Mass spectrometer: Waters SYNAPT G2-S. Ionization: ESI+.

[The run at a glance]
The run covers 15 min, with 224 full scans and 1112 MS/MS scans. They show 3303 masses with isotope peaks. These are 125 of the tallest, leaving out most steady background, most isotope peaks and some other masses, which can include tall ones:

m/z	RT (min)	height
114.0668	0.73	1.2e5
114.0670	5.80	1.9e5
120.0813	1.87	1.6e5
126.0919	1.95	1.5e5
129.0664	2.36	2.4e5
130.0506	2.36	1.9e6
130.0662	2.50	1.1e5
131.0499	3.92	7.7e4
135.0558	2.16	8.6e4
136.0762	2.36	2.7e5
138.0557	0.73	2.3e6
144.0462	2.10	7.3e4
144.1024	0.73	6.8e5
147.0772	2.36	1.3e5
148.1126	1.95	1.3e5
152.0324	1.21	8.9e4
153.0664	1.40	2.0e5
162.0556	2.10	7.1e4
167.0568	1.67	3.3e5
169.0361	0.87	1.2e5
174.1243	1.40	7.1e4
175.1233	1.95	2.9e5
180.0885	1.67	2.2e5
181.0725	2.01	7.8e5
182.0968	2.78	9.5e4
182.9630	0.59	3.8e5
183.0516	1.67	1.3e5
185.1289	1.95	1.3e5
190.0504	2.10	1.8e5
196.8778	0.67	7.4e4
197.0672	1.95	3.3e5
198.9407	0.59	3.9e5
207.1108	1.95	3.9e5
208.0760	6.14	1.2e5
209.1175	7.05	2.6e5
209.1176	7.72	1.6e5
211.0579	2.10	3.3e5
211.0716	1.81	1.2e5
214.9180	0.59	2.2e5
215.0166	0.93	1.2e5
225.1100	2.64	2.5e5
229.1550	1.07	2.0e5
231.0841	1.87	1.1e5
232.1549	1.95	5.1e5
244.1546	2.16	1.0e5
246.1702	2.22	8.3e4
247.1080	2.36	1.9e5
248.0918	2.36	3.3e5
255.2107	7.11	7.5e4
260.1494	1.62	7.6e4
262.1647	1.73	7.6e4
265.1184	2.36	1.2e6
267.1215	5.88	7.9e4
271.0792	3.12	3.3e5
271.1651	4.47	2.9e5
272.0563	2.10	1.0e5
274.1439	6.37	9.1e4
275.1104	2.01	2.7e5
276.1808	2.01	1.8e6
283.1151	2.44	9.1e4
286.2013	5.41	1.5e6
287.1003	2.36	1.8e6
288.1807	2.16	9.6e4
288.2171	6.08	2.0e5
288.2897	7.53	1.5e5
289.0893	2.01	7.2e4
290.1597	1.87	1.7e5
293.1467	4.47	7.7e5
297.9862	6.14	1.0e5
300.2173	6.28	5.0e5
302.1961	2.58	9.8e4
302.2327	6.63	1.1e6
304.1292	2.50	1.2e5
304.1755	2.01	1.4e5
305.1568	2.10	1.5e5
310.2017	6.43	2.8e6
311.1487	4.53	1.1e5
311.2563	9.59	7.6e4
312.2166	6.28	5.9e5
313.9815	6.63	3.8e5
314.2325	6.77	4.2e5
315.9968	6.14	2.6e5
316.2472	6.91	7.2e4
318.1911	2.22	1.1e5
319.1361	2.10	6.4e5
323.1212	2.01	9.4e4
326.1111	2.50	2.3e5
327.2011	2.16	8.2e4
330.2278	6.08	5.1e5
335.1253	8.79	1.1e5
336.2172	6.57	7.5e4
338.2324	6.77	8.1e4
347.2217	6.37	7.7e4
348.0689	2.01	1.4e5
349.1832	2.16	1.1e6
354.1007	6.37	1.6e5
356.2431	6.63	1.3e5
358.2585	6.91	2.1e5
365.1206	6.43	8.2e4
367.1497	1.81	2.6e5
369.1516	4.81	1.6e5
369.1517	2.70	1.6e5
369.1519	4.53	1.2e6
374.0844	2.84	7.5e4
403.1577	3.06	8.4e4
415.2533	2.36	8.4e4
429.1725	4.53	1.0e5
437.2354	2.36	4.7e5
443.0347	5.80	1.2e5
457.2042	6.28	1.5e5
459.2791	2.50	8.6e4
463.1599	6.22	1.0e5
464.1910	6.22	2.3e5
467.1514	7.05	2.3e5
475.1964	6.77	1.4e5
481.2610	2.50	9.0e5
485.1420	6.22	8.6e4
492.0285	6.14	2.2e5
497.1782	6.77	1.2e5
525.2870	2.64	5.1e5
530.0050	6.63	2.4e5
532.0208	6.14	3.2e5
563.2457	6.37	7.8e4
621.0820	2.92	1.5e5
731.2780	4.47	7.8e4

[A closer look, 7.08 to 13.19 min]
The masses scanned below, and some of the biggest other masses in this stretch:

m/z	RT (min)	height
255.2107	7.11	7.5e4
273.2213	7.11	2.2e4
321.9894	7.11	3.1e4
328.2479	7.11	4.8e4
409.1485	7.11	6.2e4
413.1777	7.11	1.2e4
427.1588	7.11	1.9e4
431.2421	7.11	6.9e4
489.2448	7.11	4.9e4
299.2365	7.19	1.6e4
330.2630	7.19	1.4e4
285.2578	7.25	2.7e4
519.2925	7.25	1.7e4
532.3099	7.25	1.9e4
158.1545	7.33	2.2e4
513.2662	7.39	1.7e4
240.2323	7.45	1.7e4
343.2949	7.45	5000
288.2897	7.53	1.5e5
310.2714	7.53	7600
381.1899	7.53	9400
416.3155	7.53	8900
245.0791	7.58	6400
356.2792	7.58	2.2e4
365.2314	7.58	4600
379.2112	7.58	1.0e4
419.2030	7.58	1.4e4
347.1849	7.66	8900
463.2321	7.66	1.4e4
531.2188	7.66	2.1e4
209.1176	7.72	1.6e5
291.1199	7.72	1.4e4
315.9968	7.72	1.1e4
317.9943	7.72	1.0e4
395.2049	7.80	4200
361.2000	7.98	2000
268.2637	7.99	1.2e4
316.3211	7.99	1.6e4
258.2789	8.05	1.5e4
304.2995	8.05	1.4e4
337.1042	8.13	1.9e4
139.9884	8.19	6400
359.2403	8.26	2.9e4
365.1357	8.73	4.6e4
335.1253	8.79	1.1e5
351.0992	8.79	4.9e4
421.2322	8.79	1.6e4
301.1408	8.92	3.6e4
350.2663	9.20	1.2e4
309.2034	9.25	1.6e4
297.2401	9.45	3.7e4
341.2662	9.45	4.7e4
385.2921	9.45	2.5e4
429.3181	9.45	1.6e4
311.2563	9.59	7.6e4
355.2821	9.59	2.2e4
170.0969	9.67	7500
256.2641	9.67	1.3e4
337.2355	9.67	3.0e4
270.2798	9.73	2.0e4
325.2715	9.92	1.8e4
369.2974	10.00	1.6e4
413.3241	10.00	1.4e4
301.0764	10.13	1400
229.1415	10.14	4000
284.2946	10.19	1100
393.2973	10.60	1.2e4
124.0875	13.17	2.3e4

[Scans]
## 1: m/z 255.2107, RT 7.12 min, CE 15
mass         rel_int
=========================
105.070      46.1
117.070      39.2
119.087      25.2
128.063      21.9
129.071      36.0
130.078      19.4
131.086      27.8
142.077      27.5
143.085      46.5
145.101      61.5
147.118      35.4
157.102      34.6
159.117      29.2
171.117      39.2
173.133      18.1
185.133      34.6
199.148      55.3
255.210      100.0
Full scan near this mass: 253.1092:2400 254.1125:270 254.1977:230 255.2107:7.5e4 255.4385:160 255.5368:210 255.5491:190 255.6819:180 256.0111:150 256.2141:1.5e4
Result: The ion is C19H27+. (p = 0.97).
Peak assignments: 255.210 = C19H27+ (precursor); 199.148 = C15H19+ (loss of C4H8); 185.133 = C14H17+ (loss of C5H10); 173.133 = C13H17+ (loss of C6H10); 171.117 = C13H15+ (loss of C6H12); 159.117 = C12H15+ (loss of C7H12); 157.102 = C12H13+ (loss of C7H14); 147.118 = C11H15+ (loss of C8H12); 145.101 = C11H13+ (loss of C8H14); 143.085 = C11H11+ (loss of C8H16); 131.086 = C10H11+ (loss of C9H16); 129.071 = C10H9+ (loss of C9H18); 119.087 = C9H11+ (loss of C10H16); 117.070 = C9H9+ (loss of C10H18); 105.070 = C8H9+ (loss of C11H18)

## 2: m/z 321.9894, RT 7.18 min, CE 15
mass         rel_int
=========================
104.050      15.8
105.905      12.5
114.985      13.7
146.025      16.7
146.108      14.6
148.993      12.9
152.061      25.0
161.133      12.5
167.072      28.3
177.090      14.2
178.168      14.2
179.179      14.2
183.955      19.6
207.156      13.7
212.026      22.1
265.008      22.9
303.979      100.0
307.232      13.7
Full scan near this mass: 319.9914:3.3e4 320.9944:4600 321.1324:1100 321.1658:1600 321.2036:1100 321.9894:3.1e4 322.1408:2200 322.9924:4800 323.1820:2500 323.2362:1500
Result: Mass differences fit H2O to 303.979. Low-mass fragments fit 104.050 C7H6N+. Formula: undetermined. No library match.

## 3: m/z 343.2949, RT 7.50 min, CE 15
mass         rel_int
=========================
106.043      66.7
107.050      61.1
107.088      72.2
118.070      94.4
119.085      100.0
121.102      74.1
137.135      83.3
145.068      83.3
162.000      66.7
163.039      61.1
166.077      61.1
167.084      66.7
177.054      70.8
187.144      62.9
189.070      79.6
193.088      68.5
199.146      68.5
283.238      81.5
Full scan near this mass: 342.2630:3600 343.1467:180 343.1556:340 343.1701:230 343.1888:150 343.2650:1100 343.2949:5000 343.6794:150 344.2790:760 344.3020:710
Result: The ion is C19H39N2O3+. A better scan would help confirm this. Some main peaks are unassigned, so the spectrum may be mixed.

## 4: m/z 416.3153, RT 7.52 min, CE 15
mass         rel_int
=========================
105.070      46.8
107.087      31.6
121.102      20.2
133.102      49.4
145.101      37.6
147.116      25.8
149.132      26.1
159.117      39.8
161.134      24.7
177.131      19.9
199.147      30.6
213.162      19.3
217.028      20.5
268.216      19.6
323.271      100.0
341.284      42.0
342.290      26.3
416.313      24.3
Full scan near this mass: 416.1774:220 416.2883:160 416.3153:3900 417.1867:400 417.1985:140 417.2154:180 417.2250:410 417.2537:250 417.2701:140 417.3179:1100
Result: Best ion formula, uncertain: C26H42NO3+. (p = 0.89).
Peak assignments: 416.313 = C26H42NO3+ (precursor); 341.284 = C24H37O+ (loss of C2H5NO2); 323.271 = C24H35+ (loss of C2H7NO3); 213.162 = C16H21+; 199.147 = C15H19+; 161.134 = C12H17+; 159.117 = C12H15+; 149.132 = C11H17+; 147.116 = C11H15+; 145.101 = C11H13+; 133.102 = C10H13+; 121.102 = C9H13+; 105.070 = C8H9+

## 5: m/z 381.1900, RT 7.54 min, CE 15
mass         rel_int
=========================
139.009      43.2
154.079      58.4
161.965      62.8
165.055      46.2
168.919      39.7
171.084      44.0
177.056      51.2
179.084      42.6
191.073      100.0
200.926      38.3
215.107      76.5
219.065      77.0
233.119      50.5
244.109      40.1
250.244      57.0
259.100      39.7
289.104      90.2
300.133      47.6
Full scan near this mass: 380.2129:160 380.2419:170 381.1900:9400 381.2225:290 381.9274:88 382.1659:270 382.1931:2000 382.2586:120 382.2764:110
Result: Best ion formula, uncertain: C20H29O7+. Some main peaks are unassigned, so the spectrum may be mixed.

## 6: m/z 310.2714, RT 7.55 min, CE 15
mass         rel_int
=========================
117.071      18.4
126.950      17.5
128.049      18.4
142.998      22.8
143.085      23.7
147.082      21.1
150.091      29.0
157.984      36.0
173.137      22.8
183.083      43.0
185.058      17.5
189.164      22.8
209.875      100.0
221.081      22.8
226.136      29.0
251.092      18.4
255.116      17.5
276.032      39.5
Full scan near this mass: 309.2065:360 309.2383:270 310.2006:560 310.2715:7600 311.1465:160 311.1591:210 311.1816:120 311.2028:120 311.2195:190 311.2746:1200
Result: Best ion formula, uncertain: C17H37NNaO2+. Another ion of the same compound would help confirm this. Some main peaks are unassigned, so the spectrum may be mixed.

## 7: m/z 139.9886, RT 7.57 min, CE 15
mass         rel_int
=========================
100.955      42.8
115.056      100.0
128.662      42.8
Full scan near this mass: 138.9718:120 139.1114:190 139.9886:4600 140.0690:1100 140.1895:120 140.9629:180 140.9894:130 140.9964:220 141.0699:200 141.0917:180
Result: Likely inorganic or metal-containing ion. A better scan would help confirm this. (p = 0.76)

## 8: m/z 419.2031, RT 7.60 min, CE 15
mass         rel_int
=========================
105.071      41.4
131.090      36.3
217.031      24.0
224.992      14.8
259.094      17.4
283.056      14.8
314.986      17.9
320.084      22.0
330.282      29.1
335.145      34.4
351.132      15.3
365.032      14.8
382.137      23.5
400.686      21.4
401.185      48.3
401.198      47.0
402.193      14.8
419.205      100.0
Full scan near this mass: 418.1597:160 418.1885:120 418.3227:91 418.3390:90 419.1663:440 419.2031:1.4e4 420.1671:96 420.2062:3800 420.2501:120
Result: Best ion formula, uncertain: C21H32NaO7+. The call may need more than this one scan. Some main peaks are unassigned, so the spectrum may be mixed.

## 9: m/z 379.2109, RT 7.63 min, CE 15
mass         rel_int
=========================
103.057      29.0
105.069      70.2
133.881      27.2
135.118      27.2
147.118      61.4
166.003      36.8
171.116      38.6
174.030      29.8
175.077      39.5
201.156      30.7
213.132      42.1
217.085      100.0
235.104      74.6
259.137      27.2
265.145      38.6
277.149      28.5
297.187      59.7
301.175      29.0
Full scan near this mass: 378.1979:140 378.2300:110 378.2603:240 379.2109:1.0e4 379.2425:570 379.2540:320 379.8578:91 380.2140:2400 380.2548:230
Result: Low-mass fragments fit 147.118 C11H15+, 135.118 C10H15+. Formula: undetermined. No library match.

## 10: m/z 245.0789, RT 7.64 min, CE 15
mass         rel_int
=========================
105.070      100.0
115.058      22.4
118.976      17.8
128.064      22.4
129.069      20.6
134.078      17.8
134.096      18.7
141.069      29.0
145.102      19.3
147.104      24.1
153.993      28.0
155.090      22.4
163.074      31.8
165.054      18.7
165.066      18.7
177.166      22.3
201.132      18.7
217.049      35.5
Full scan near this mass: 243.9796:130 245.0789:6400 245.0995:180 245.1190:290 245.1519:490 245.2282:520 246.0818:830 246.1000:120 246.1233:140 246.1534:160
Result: Mass differences fit C2H4 to 217.049. Low-mass fragments fit 145.102 C11H13+, 105.070 C8H9+. Formula: undetermined. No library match.

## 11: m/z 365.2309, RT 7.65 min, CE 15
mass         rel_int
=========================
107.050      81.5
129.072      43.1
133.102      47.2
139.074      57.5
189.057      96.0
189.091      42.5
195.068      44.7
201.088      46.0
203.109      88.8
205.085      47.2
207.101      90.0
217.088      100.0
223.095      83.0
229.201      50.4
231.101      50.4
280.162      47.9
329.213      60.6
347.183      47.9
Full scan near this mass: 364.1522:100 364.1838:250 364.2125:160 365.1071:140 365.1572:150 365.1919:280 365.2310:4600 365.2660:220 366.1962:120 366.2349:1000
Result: Best ion formula, uncertain: C21H33O5+. Some main peaks are unassigned, so the spectrum may be mixed.

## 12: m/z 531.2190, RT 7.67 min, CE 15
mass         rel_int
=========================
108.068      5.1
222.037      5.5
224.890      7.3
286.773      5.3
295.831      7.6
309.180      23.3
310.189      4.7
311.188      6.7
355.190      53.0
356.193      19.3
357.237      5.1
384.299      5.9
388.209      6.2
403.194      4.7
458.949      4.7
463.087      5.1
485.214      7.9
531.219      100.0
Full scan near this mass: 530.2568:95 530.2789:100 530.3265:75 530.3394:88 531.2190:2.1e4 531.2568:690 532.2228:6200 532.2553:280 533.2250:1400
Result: Best ion formula, uncertain: C26H36NaO10+. (p = 0.57).
Peak assignments: 531.219 = C26H36NaO10+ (precursor); 485.214 = C25H34NaO8+ (loss of CH2O2); 311.188 = C17H27O5+; 309.180 = C19H26NaO2+

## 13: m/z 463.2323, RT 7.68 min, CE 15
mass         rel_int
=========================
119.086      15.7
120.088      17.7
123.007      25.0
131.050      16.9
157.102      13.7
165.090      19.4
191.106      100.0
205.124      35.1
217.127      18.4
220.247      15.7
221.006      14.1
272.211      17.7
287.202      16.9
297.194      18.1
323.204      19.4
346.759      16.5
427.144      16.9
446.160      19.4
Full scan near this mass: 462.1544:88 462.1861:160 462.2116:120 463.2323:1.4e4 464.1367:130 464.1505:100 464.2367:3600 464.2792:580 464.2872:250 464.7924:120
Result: Best ion formula, uncertain: C25H35O8+. A better scan would help confirm this. (p = 0.81).
Peak assignments: 287.202 = C19H27O2+ (loss of C6H8O6); 205.124 = C13H17O2+; 191.106 = C12H15O2+; 165.090 = C10H13O2+; 157.102 = C12H13+; 131.050 = C9H7O+; 119.086 = C9H11+

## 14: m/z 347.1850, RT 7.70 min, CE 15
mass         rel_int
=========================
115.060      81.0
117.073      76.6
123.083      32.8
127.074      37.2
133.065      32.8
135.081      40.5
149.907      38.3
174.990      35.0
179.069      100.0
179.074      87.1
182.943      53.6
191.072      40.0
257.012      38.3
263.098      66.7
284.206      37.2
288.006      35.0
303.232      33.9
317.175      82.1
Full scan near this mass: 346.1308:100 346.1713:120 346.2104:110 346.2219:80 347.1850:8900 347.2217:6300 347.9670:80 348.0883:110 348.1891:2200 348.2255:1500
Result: Best ion formula, uncertain: C20H27O5+. Some main peaks are unassigned, so the spectrum may be mixed.

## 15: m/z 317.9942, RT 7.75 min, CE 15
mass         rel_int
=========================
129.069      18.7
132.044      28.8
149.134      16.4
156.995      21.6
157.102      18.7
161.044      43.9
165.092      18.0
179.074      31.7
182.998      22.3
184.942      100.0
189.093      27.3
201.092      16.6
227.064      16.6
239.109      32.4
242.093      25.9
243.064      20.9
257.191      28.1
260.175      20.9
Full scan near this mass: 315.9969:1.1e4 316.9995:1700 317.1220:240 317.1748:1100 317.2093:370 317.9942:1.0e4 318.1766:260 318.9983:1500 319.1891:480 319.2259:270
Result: Formula: undetermined. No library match.

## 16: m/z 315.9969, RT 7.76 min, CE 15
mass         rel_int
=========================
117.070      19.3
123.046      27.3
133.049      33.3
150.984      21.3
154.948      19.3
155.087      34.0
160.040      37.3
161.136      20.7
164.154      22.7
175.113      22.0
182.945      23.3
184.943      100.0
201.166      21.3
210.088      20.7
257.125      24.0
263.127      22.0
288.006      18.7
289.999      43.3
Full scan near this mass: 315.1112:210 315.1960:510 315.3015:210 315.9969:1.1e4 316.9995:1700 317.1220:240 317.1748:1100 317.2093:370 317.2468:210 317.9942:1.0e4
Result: Formula: undetermined. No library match.

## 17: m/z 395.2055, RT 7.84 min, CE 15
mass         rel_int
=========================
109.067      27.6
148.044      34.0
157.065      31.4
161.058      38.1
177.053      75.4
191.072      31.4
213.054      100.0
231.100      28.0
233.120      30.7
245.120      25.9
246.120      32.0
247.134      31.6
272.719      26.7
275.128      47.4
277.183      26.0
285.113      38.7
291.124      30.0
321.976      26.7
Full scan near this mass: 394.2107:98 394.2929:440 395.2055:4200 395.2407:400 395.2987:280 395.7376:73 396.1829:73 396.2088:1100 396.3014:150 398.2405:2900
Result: Formula: undetermined. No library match.

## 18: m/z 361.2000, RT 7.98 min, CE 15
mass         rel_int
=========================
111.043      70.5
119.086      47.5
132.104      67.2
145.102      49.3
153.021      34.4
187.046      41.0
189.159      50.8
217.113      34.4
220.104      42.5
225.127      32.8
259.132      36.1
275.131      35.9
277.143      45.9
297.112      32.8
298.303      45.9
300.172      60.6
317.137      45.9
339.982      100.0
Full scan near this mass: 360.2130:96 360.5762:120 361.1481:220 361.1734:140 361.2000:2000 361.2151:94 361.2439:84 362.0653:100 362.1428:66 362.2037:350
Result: Best ion formula, uncertain: C21H29O5+. Some main peaks are unassigned, so the spectrum may be mixed.

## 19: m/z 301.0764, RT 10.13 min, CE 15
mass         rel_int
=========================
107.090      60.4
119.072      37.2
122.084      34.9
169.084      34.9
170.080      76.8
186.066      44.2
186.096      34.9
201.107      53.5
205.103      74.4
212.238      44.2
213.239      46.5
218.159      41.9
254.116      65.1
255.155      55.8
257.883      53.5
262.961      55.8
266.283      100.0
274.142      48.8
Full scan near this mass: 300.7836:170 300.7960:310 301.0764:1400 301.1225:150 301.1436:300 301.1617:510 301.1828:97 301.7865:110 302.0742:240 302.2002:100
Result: Best ion formula, uncertain: C18H15NaOP+. Another ion of the same compound would help confirm this. Some main peaks are unassigned, so the spectrum may be mixed. The spectrum may be mixed.

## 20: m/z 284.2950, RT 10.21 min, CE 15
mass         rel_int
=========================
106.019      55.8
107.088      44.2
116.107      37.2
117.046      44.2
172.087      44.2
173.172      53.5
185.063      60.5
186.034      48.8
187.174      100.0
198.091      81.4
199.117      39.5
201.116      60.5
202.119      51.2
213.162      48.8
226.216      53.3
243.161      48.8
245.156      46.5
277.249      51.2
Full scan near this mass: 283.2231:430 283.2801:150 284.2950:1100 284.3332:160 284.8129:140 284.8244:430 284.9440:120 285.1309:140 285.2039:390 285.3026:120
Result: Best ion formula, uncertain: C18H38NO+. Some main peaks are unassigned, so the spectrum may be mixed. The spectrum may be mixed.

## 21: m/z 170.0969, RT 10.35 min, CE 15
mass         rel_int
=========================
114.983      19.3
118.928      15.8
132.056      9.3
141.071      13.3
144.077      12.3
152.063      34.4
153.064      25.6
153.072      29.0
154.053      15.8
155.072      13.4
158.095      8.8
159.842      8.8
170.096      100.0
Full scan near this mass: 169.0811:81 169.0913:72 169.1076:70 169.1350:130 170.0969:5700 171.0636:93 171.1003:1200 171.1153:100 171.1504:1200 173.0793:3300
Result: Best ion formula, uncertain: C12H12N+.

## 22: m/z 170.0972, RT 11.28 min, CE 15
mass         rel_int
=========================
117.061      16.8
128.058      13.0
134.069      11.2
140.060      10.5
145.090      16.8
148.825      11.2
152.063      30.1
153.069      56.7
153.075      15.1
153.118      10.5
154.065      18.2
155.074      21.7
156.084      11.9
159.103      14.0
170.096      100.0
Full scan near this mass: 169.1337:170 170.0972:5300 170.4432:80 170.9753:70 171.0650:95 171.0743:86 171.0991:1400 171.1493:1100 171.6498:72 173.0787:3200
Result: The ion is C12H12N+. (p = 0.91).
Peak assignments: 170.096 = C12H12N+ (precursor); 154.065 = C11H8N+ (loss of CH4); 153.069 = C12H9+ (loss of NH3)

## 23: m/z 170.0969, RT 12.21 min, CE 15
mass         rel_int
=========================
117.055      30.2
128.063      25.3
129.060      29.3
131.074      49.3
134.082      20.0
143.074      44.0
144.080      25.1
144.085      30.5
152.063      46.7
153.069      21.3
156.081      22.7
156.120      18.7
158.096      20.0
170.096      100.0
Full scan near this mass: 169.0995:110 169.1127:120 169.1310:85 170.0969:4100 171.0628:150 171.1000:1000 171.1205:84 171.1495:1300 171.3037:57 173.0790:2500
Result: Best ion formula, uncertain: C12H12N+. (p = 0.69).
Peak assignments: 170.096 = C12H12N+ (precursor); 156.081 = C11H10N+ (loss of CH2); 153.069 = C12H9+ (loss of NH3); 144.080 = C10H10N+ (loss of C2H2)

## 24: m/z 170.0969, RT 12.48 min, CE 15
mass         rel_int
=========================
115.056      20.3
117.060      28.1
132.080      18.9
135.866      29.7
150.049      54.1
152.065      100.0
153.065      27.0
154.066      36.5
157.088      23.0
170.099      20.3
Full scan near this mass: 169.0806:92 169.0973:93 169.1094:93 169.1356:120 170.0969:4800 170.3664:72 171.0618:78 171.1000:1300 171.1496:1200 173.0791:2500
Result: The ion is C12H12N+. Some main peaks are unassigned, so the spectrum may be mixed.

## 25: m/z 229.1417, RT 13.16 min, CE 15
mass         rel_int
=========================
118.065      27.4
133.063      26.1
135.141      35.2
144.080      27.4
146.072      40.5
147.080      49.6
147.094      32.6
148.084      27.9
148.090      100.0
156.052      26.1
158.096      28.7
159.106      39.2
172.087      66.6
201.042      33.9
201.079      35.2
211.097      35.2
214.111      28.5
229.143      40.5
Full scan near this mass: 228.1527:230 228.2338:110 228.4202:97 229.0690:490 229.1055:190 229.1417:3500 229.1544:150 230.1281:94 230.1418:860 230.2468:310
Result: Low-mass fragments fit 118.065 C8H8N+. Formula: undetermined. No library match.

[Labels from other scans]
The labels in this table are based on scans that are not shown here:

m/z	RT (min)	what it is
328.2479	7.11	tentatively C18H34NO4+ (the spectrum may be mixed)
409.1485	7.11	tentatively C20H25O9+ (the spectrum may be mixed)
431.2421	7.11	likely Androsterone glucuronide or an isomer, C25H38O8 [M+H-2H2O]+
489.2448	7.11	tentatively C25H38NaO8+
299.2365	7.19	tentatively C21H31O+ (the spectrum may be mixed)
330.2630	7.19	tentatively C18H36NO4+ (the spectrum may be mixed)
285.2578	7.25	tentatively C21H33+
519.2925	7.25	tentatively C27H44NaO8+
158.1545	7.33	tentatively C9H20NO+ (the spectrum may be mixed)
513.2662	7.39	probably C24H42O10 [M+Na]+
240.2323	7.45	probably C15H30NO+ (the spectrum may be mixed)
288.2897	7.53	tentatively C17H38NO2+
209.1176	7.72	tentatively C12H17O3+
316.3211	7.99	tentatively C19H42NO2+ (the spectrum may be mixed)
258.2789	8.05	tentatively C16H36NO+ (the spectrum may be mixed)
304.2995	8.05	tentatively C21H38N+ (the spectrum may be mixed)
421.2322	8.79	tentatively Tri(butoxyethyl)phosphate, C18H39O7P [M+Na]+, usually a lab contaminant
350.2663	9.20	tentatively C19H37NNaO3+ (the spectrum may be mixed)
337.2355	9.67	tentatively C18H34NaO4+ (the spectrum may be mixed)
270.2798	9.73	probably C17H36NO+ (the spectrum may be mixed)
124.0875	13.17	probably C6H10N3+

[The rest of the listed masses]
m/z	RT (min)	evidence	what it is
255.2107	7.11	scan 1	C19H27+
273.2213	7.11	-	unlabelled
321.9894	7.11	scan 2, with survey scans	probably an isotope peak of 319.9913
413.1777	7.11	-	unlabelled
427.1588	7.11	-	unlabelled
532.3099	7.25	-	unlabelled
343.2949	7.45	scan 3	probably C19H39N2O3+ (the spectrum may be mixed)
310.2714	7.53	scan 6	tentatively C17H37NNaO2+ (the spectrum may be mixed)
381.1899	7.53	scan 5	tentatively C20H29O7+ (the spectrum may be mixed)
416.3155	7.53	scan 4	tentatively C26H42NO3+
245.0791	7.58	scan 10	unlabelled
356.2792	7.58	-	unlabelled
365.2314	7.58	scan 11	tentatively C21H33O5+ (the spectrum may be mixed)
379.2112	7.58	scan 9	unlabelled
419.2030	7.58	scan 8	tentatively C21H32NaO7+ (the spectrum may be mixed)
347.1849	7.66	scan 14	tentatively C20H27O5+ (the spectrum may be mixed)
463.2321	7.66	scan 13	tentatively C25H35O8+
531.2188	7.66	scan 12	tentatively C26H36NaO10+
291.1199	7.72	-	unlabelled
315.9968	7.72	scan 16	unlabelled
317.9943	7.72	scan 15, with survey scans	probably an isotope peak of 315.9968
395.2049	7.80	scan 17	unlabelled
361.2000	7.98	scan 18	tentatively C21H29O5+ (the spectrum may be mixed)
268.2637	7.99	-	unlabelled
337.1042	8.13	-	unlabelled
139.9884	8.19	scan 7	probably an inorganic or metal-containing ion
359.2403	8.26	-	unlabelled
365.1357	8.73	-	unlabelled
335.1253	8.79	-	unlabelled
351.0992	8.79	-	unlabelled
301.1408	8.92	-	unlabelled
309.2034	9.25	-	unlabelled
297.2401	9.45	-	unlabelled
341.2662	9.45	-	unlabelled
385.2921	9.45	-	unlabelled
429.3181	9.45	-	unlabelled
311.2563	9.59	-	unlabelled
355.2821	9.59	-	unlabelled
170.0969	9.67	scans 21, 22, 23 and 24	tentatively C12H12N+
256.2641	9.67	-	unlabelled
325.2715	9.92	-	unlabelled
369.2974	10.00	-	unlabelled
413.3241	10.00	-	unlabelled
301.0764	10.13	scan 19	tentatively C18H15NaOP+ (the spectrum may be mixed)
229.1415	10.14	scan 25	unlabelled
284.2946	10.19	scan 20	tentatively C18H38NO+ (the spectrum may be mixed)
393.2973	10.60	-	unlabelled